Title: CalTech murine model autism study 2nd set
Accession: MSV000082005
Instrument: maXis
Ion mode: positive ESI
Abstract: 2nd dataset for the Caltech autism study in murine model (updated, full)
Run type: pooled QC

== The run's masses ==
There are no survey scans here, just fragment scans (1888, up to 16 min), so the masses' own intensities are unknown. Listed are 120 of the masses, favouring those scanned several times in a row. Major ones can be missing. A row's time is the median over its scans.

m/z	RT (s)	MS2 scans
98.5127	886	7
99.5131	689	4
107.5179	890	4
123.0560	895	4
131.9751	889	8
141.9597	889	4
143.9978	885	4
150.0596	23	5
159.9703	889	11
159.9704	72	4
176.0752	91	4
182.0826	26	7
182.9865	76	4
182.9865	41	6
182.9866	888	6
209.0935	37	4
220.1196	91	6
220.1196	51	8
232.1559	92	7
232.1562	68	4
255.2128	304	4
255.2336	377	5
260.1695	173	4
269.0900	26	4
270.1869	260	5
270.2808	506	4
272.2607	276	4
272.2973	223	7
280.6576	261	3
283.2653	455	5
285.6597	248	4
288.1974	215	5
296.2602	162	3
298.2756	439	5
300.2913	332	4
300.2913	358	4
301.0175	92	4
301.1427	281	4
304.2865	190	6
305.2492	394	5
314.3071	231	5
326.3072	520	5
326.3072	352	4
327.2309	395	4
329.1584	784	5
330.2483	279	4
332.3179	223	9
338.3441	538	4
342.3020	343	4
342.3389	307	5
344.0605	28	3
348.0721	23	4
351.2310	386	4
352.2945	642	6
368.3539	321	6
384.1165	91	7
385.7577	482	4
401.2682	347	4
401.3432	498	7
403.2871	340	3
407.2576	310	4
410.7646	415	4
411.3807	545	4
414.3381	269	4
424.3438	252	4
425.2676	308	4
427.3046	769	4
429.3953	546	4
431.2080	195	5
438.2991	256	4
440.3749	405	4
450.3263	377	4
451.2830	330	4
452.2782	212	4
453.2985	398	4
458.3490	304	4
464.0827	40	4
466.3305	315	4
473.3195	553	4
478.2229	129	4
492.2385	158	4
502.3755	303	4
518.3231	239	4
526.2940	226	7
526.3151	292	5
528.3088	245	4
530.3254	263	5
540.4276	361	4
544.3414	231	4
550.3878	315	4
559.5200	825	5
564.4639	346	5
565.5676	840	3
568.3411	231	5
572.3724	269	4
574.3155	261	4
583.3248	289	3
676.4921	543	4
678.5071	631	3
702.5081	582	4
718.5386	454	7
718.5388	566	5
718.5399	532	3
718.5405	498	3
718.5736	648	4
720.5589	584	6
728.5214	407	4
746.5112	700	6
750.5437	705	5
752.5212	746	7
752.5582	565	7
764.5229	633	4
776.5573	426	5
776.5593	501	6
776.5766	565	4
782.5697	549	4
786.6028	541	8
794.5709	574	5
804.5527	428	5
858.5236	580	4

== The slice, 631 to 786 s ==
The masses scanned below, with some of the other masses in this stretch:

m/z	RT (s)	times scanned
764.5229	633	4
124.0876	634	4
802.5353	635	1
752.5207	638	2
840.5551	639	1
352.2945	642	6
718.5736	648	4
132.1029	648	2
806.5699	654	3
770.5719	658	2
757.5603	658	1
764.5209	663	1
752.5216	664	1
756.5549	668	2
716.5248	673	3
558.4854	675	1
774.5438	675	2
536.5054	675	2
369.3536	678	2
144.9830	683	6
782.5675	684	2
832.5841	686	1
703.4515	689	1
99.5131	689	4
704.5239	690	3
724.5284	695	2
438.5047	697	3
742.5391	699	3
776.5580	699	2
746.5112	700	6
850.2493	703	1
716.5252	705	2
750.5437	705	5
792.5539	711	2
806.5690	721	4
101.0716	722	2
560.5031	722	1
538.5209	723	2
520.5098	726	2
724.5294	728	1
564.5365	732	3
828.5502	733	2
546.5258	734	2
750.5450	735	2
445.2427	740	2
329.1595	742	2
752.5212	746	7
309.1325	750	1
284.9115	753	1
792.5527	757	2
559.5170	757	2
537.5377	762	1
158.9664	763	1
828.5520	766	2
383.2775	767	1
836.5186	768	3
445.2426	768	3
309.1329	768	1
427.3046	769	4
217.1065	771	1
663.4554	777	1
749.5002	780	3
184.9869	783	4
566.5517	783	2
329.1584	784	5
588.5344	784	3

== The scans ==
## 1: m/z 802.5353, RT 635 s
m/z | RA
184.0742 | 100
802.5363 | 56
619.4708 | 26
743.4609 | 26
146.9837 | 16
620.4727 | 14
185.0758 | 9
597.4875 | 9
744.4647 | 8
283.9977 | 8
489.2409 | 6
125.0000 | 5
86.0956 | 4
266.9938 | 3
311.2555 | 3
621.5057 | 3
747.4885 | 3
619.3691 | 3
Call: Ion formula C44H78NNaO8P+; adduct and structure open. Estimated probability 0.94.
Fragment ions: 86.0956 = C5H12N+ | 489.2409 = C25H39NaO6P+ | 743.4609 = C41H69NaO8P+ (loss of C3H9N) | 802.5363 = C44H78NNaO8P+ precursor

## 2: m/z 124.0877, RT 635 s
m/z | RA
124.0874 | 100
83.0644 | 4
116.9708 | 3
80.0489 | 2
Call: Tentative composition C6H10N3+. A better scan would help confirm this.

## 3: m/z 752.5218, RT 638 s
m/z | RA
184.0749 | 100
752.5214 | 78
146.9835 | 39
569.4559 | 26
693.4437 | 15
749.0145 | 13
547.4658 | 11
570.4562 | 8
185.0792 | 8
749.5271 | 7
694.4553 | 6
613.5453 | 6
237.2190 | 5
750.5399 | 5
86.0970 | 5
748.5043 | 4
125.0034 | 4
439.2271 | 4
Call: Tentative composition C42H75NO8P+. Estimated probability 0.50.
Fragment ions: 86.0970 = C5H12N+ | 146.9835 = C4H4O4P+ | 439.2271 = C23H36O6P+ | 694.4553 = C38H65NO8P+ (loss of C4H10) | 752.5214 = C42H75NO8P+ precursor

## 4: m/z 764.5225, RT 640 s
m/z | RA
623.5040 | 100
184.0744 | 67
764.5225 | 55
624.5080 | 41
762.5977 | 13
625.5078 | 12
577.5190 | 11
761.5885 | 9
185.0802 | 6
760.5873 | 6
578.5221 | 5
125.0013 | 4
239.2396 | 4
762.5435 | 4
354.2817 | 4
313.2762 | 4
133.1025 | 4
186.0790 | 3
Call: Ion formula C43H75NO8P+; adduct and structure open.

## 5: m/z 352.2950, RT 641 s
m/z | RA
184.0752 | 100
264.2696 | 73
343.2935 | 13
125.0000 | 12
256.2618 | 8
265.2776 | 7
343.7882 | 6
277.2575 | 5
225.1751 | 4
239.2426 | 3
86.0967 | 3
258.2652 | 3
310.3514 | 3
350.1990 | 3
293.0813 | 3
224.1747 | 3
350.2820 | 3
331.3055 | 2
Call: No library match. Candidate ion formulas, none certain: C20H38N3O2+, score 0.22.

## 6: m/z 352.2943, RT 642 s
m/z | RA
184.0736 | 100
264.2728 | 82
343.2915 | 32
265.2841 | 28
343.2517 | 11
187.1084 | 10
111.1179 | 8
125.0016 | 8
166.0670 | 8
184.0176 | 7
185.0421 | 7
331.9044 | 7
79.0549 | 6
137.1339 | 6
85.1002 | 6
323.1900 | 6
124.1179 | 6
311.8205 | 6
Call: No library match. Formula: undetermined. By mass alone: 137.1339 C10H17+, 111.1179 C8H15+, 85.1002 C6H13+.

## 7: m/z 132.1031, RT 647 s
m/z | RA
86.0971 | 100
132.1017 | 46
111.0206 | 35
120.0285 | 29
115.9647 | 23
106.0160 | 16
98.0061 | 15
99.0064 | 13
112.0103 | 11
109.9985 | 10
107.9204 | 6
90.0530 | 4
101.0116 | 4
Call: Ion C6H14NO2+, likely [M+H]+ of C6H13NO2; structure open.

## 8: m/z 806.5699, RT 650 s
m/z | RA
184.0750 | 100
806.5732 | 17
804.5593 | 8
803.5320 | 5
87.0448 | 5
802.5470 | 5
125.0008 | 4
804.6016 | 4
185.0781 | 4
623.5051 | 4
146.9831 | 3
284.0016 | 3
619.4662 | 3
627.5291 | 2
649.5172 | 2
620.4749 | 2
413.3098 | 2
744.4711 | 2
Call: Ion C46H81NO8P+, likely [M+H]+ of C46H80NO8P; structure open. Estimated probability 0.84. Class: Glycerophospholipids.
Fragment ions: 87.0448 = C4H7O2+ | 125.0008 = C2H6O4P+ | 806.5732 = C46H81NO8P+ precursor

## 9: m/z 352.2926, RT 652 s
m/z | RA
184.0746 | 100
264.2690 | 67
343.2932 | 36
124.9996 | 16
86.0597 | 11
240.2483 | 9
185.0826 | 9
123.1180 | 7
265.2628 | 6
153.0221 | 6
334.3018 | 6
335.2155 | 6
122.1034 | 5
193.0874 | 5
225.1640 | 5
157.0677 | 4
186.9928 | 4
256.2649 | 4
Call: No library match. Formula: undetermined. By mass alone: 123.1180 C9H15+, 86.0597 C4H8NO+.

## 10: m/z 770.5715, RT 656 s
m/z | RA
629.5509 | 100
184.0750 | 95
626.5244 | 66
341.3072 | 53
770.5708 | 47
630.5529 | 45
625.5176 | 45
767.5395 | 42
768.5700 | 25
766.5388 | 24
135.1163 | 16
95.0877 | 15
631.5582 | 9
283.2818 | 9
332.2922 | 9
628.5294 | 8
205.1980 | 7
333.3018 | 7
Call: Ion formula C43H81NO8P+; adduct and structure open. Estimated probability 0.95.
Fragment ions: 95.0877 = C7H11+ | 135.1163 = C10H15+ | 205.1980 = C15H25+ | 333.3018 = C19H41O4+ | 341.3072 = C21H41O3+ | 629.5509 = C41H73O4+ | 770.5708 = C43H81NO8P+ precursor

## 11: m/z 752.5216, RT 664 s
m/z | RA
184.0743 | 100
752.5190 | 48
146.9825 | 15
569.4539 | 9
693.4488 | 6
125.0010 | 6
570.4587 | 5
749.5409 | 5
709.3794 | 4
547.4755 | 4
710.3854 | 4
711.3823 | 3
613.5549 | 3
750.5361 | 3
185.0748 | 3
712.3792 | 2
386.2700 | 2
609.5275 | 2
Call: Ion formula C40H76NNaO8P+; adduct and structure open. Estimated probability 0.98. Class: Glycerophospholipids.
Fragment ions: 146.9825 = C2H5NaO4P+ | 693.4488 = C37H67NaO8P+ (loss of C3H9N) | 752.5190 = C40H76NNaO8P+ precursor

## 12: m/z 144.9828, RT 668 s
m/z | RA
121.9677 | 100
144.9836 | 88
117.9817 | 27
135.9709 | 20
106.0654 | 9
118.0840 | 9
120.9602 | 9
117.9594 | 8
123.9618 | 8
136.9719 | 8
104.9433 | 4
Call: Reads as inorganic or metal-containing ion. A better scan would help confirm this. Estimated probability 0.78.

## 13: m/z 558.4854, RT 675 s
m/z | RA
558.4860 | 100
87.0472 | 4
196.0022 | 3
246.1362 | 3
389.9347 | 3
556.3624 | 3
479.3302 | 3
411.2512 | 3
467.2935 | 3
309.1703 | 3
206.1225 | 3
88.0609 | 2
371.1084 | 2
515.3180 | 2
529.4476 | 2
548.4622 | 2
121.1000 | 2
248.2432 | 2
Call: Ion formula C34H65NNaO3+; adduct and structure open. This ion alone may not settle the call.

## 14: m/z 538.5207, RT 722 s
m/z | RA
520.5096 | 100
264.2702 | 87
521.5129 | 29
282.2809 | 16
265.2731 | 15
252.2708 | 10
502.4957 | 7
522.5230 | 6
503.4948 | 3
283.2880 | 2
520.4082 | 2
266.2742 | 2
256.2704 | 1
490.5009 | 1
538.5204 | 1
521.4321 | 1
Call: Fragments are those of a ceramide. Mass fits Cer 18:1;O2/16:0, C34H67NO3, as [M+H]+. Double-bond positions are not determined.
Fragment ions: 252.2708 = C17H34N+ | 264.2702 = C18H34N+ | 282.2809 = C18H36NO+ | 502.4957 = C34H64NO+ (loss of 2 H2O) | 520.5096 = C34H66NO2+ (loss of H2O) | 538.5204 = C34H68NO3+ precursor

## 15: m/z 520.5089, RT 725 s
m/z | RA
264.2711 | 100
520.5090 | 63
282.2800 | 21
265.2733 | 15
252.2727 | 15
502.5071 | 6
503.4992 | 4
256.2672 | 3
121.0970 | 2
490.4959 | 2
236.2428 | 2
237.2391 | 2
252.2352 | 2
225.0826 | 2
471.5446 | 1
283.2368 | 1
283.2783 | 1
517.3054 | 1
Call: Elutes with scan 14, and the two masses fit one molecule, C34H67NO3, as [M+H]+ there and [M+H-H2O]+ here. So this ion is probably C34H66NO2+.
Fragment ions: 252.2727 = C17H34N+ | 264.2711 = C18H34N+ | 282.2800 = C18H36NO+ | 520.5090 = C34H66NO2+ precursor

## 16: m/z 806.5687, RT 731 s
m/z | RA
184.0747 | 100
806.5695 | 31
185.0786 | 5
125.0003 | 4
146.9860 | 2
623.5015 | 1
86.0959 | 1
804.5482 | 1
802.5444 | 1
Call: Lipid: PC 38:6 (C46H80NO8P, [M+H]+).

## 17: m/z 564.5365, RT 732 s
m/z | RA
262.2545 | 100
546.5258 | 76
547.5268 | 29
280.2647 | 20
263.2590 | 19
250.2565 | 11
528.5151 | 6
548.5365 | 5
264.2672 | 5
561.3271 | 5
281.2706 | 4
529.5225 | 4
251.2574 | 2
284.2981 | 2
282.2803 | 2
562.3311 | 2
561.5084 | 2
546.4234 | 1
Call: Ion C36H70NO3+, likely [M+H]+ of C36H69NO3; structure open. Estimated probability 1.00. Class: Sphingolipids.
Fragment ions: 250.2565 = C17H32N+ | 262.2545 = C18H32N+ | 264.2672 = C18H34N+ | 280.2647 = C18H34NO+ | 528.5151 = C36H66NO+ (loss of 2 H2O) | 546.5258 = C36H68NO2+ (loss of H2O)

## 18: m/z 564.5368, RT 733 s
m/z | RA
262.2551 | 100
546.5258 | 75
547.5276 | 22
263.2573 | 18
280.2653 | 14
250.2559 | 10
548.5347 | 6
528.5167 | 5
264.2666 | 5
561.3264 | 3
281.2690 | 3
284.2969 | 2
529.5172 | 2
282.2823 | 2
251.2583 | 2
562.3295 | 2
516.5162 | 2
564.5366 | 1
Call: Ion C36H70NO3+, likely [M+H]+ of C36H69NO3; structure open. Estimated probability 1.00.
Fragment ions: 250.2559 = C17H32N+ | 262.2551 = C18H32N+ | 280.2653 = C18H34NO+ | 528.5167 = C36H66NO+ (loss of 2 H2O) | 546.5258 = C36H68NO2+ (loss of H2O) | 564.5366 = C36H70NO3+ precursor

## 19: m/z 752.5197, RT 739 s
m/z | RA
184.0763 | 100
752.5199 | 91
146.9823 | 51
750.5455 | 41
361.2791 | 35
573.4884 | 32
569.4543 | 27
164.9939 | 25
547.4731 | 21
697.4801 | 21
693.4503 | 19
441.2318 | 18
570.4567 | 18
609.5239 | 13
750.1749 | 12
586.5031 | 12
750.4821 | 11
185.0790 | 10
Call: Ion C42H75NO8P+, likely [M+H-H2O]+ of C42H76NO9P; structure open. Estimated probability 0.75.
Fragment ions: 164.9939 = C4H6O5P+ | 693.4503 = C39H66O8P+ (loss of C3H9N) | 697.4801 = C39H70O8P+ (loss of C3H5N) | 752.5199 = C42H75NO8P+ precursor

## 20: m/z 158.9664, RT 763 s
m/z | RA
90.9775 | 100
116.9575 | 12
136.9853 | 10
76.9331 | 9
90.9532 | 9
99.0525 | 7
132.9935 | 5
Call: Reads as salt cluster ion. A better scan would help confirm this. Estimated probability 0.56.

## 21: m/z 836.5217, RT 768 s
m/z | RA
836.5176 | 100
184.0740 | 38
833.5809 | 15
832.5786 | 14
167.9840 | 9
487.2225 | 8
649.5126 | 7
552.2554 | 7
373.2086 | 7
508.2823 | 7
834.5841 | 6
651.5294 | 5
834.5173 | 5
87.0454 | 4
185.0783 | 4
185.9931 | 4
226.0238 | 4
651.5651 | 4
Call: Precursor ion composition C49H75NO8P+; no structure assigned.
Fragment ions: 87.0454 = C4H7O2+ | 184.0740 = C5H15NO4P+ | 508.2823 = C27H43NO6P+ | 552.2554 = C31H39NO6P+ | 836.5176 = C49H75NO8P+ precursor

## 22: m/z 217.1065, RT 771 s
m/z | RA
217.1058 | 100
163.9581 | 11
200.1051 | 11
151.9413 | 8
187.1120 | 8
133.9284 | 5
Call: Reads as inorganic or metal-containing ion. A better scan would help confirm this. Estimated probability 0.77.

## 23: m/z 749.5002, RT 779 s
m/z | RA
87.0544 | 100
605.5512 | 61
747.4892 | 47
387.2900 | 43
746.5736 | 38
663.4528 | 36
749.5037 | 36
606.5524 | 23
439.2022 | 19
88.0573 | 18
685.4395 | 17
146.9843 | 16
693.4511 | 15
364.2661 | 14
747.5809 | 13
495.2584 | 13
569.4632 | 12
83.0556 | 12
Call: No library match. Formula: undetermined. By mass alone: 87.0544 C3H7N2O+.

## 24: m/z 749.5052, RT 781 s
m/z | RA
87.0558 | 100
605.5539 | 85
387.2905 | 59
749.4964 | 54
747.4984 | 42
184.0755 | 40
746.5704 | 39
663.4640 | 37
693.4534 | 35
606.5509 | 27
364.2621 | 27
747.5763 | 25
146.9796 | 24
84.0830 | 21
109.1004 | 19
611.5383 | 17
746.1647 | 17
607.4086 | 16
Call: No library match. Formula: undetermined. By mass alone: 87.0558 C3H7N2O+, 84.0830 C5H10N+. Commonly read as 84.0830 (lysine or pipecolate immonium), though other structures fit.

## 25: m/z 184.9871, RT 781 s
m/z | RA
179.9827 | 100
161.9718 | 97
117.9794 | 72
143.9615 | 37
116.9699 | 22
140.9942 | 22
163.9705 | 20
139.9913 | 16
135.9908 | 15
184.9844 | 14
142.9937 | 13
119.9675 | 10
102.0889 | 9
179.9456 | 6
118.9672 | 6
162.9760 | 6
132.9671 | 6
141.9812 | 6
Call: Reads as inorganic or metal-containing ion. Estimated probability 0.80.

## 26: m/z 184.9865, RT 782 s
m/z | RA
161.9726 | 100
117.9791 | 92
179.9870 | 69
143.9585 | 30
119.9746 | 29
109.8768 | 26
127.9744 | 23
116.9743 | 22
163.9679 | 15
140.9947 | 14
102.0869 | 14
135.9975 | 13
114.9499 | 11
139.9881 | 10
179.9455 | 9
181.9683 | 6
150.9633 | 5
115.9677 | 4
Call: Reads as inorganic or metal-containing ion. Estimated probability 0.80.

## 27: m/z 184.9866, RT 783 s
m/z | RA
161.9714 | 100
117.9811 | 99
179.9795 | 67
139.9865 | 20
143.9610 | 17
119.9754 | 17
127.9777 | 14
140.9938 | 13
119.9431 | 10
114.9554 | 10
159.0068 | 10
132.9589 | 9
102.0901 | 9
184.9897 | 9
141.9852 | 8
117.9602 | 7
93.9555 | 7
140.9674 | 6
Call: Reads as inorganic or metal-containing ion. Estimated probability 0.80.

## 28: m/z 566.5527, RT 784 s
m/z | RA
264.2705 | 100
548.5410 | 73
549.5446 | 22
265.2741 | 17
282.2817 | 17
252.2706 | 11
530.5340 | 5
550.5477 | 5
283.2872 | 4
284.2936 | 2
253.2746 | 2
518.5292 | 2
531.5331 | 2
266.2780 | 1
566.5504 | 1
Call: [M+H]+ of Cer 18:1;O2/18:0, C36H71NO3 (rule-based lipid annotation).
Fragment ions: 252.2706 = C17H34N+ | 264.2705 = C18H34N+ | 282.2817 = C18H36NO+ | 530.5340 = C36H68NO+ (loss of 2 H2O) | 548.5410 = C36H70NO2+ (loss of H2O) | 566.5504 = C36H72NO3+ precursor

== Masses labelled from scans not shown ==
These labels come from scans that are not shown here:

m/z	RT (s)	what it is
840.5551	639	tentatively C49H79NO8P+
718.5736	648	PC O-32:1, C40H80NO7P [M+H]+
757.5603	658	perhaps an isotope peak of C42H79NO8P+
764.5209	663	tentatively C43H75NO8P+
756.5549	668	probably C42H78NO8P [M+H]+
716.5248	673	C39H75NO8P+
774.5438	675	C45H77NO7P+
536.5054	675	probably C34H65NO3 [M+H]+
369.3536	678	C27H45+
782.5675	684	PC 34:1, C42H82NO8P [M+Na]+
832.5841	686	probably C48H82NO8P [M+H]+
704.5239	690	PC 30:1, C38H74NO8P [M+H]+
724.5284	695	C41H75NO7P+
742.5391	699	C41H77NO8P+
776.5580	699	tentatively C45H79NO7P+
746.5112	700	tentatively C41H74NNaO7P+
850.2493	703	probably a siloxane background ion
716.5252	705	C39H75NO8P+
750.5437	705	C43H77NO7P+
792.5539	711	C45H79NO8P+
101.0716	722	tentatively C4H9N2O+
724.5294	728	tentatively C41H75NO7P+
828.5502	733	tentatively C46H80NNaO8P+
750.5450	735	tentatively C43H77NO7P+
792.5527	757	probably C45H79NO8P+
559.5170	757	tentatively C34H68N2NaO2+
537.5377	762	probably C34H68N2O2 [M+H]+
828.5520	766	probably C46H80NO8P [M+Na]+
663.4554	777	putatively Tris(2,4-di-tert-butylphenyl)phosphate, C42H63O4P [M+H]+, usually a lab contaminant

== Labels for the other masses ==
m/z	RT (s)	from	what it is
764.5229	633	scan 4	probably C43H75NO8P+
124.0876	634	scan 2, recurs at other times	tentatively C6H10N3+ (perhaps background, or a peak's tail)
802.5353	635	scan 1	C44H78NNaO8P+
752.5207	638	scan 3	tentatively C42H75NO8P+
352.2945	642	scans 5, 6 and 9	no label
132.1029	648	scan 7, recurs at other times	probably C6H13NO2 [M+H]+ (perhaps background, or a peak's tail)
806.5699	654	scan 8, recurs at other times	probably C46H80NO8P [M+H]+ (perhaps background, or a peak's tail)
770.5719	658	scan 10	C43H81NO8P+
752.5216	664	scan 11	C40H76NNaO8P+
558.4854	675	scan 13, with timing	probably [M+Na]+ of the molecule that gives 536.5054 (C34H65NO3)
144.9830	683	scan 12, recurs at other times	probably an inorganic or metal-containing ion (perhaps background, or a peak's tail)
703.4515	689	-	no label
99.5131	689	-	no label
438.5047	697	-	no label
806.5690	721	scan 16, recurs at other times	PC 38:6, C46H80NO8P [M+H]+ (perhaps background, or a peak's tail)
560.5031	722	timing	probably [M+Na]+ of the molecule that gives 538.5209 (Cer 18:1;O2/16:0)
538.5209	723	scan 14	Cer 18:1;O2/16:0, C34H67NO3 [M+H]+
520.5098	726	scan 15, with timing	probably [M+H-H2O]+ of the molecule that gives 538.5209 (Cer 18:1;O2/16:0)
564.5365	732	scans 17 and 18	probably C36H69NO3 [M+H]+
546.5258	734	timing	probably [M+H-H2O]+ of the molecule that gives 564.5365 (C36H69NO3)
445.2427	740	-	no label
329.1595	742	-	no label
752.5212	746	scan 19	probably C42H76NO9P [M+H-H2O]+
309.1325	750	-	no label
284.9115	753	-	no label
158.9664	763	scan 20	probably a salt cluster ion
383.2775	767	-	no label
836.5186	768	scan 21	C49H75NO8P+
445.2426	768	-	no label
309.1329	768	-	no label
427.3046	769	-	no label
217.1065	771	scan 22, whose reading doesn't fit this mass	no label
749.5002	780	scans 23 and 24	no label
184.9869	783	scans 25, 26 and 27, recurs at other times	probably an inorganic or metal-containing ion (perhaps background, or a peak's tail)
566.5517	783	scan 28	Cer 18:1;O2/18:0, C36H71NO3 [M+H]+
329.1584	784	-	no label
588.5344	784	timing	probably [M+Na]+ of the molecule that gives 566.5517 (Cer 18:1;O2/18:0)

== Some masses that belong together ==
- At 675 s, 2 masses probably come from one molecule, C34H65NO3: 536.5054 [M+H]+ and 558.4854 [M+Na]+.
- At 723 s, 3 masses probably come from one molecule, Cer 18:1;O2/16:0 (C34H67NO3): 538.5209 [M+H]+, 560.5031 [M+Na]+ and 520.5098 [M+H-H2O]+.
- At 732 s, 2 masses probably come from one molecule, C36H69NO3: 564.5365 [M+H]+ and 546.5258 [M+H-H2O]+.
- At 783 s, 2 masses probably come from one molecule, Cer 18:1;O2/18:0 (C36H71NO3): 566.5517 [M+H]+ and 588.5344 [M+Na]+.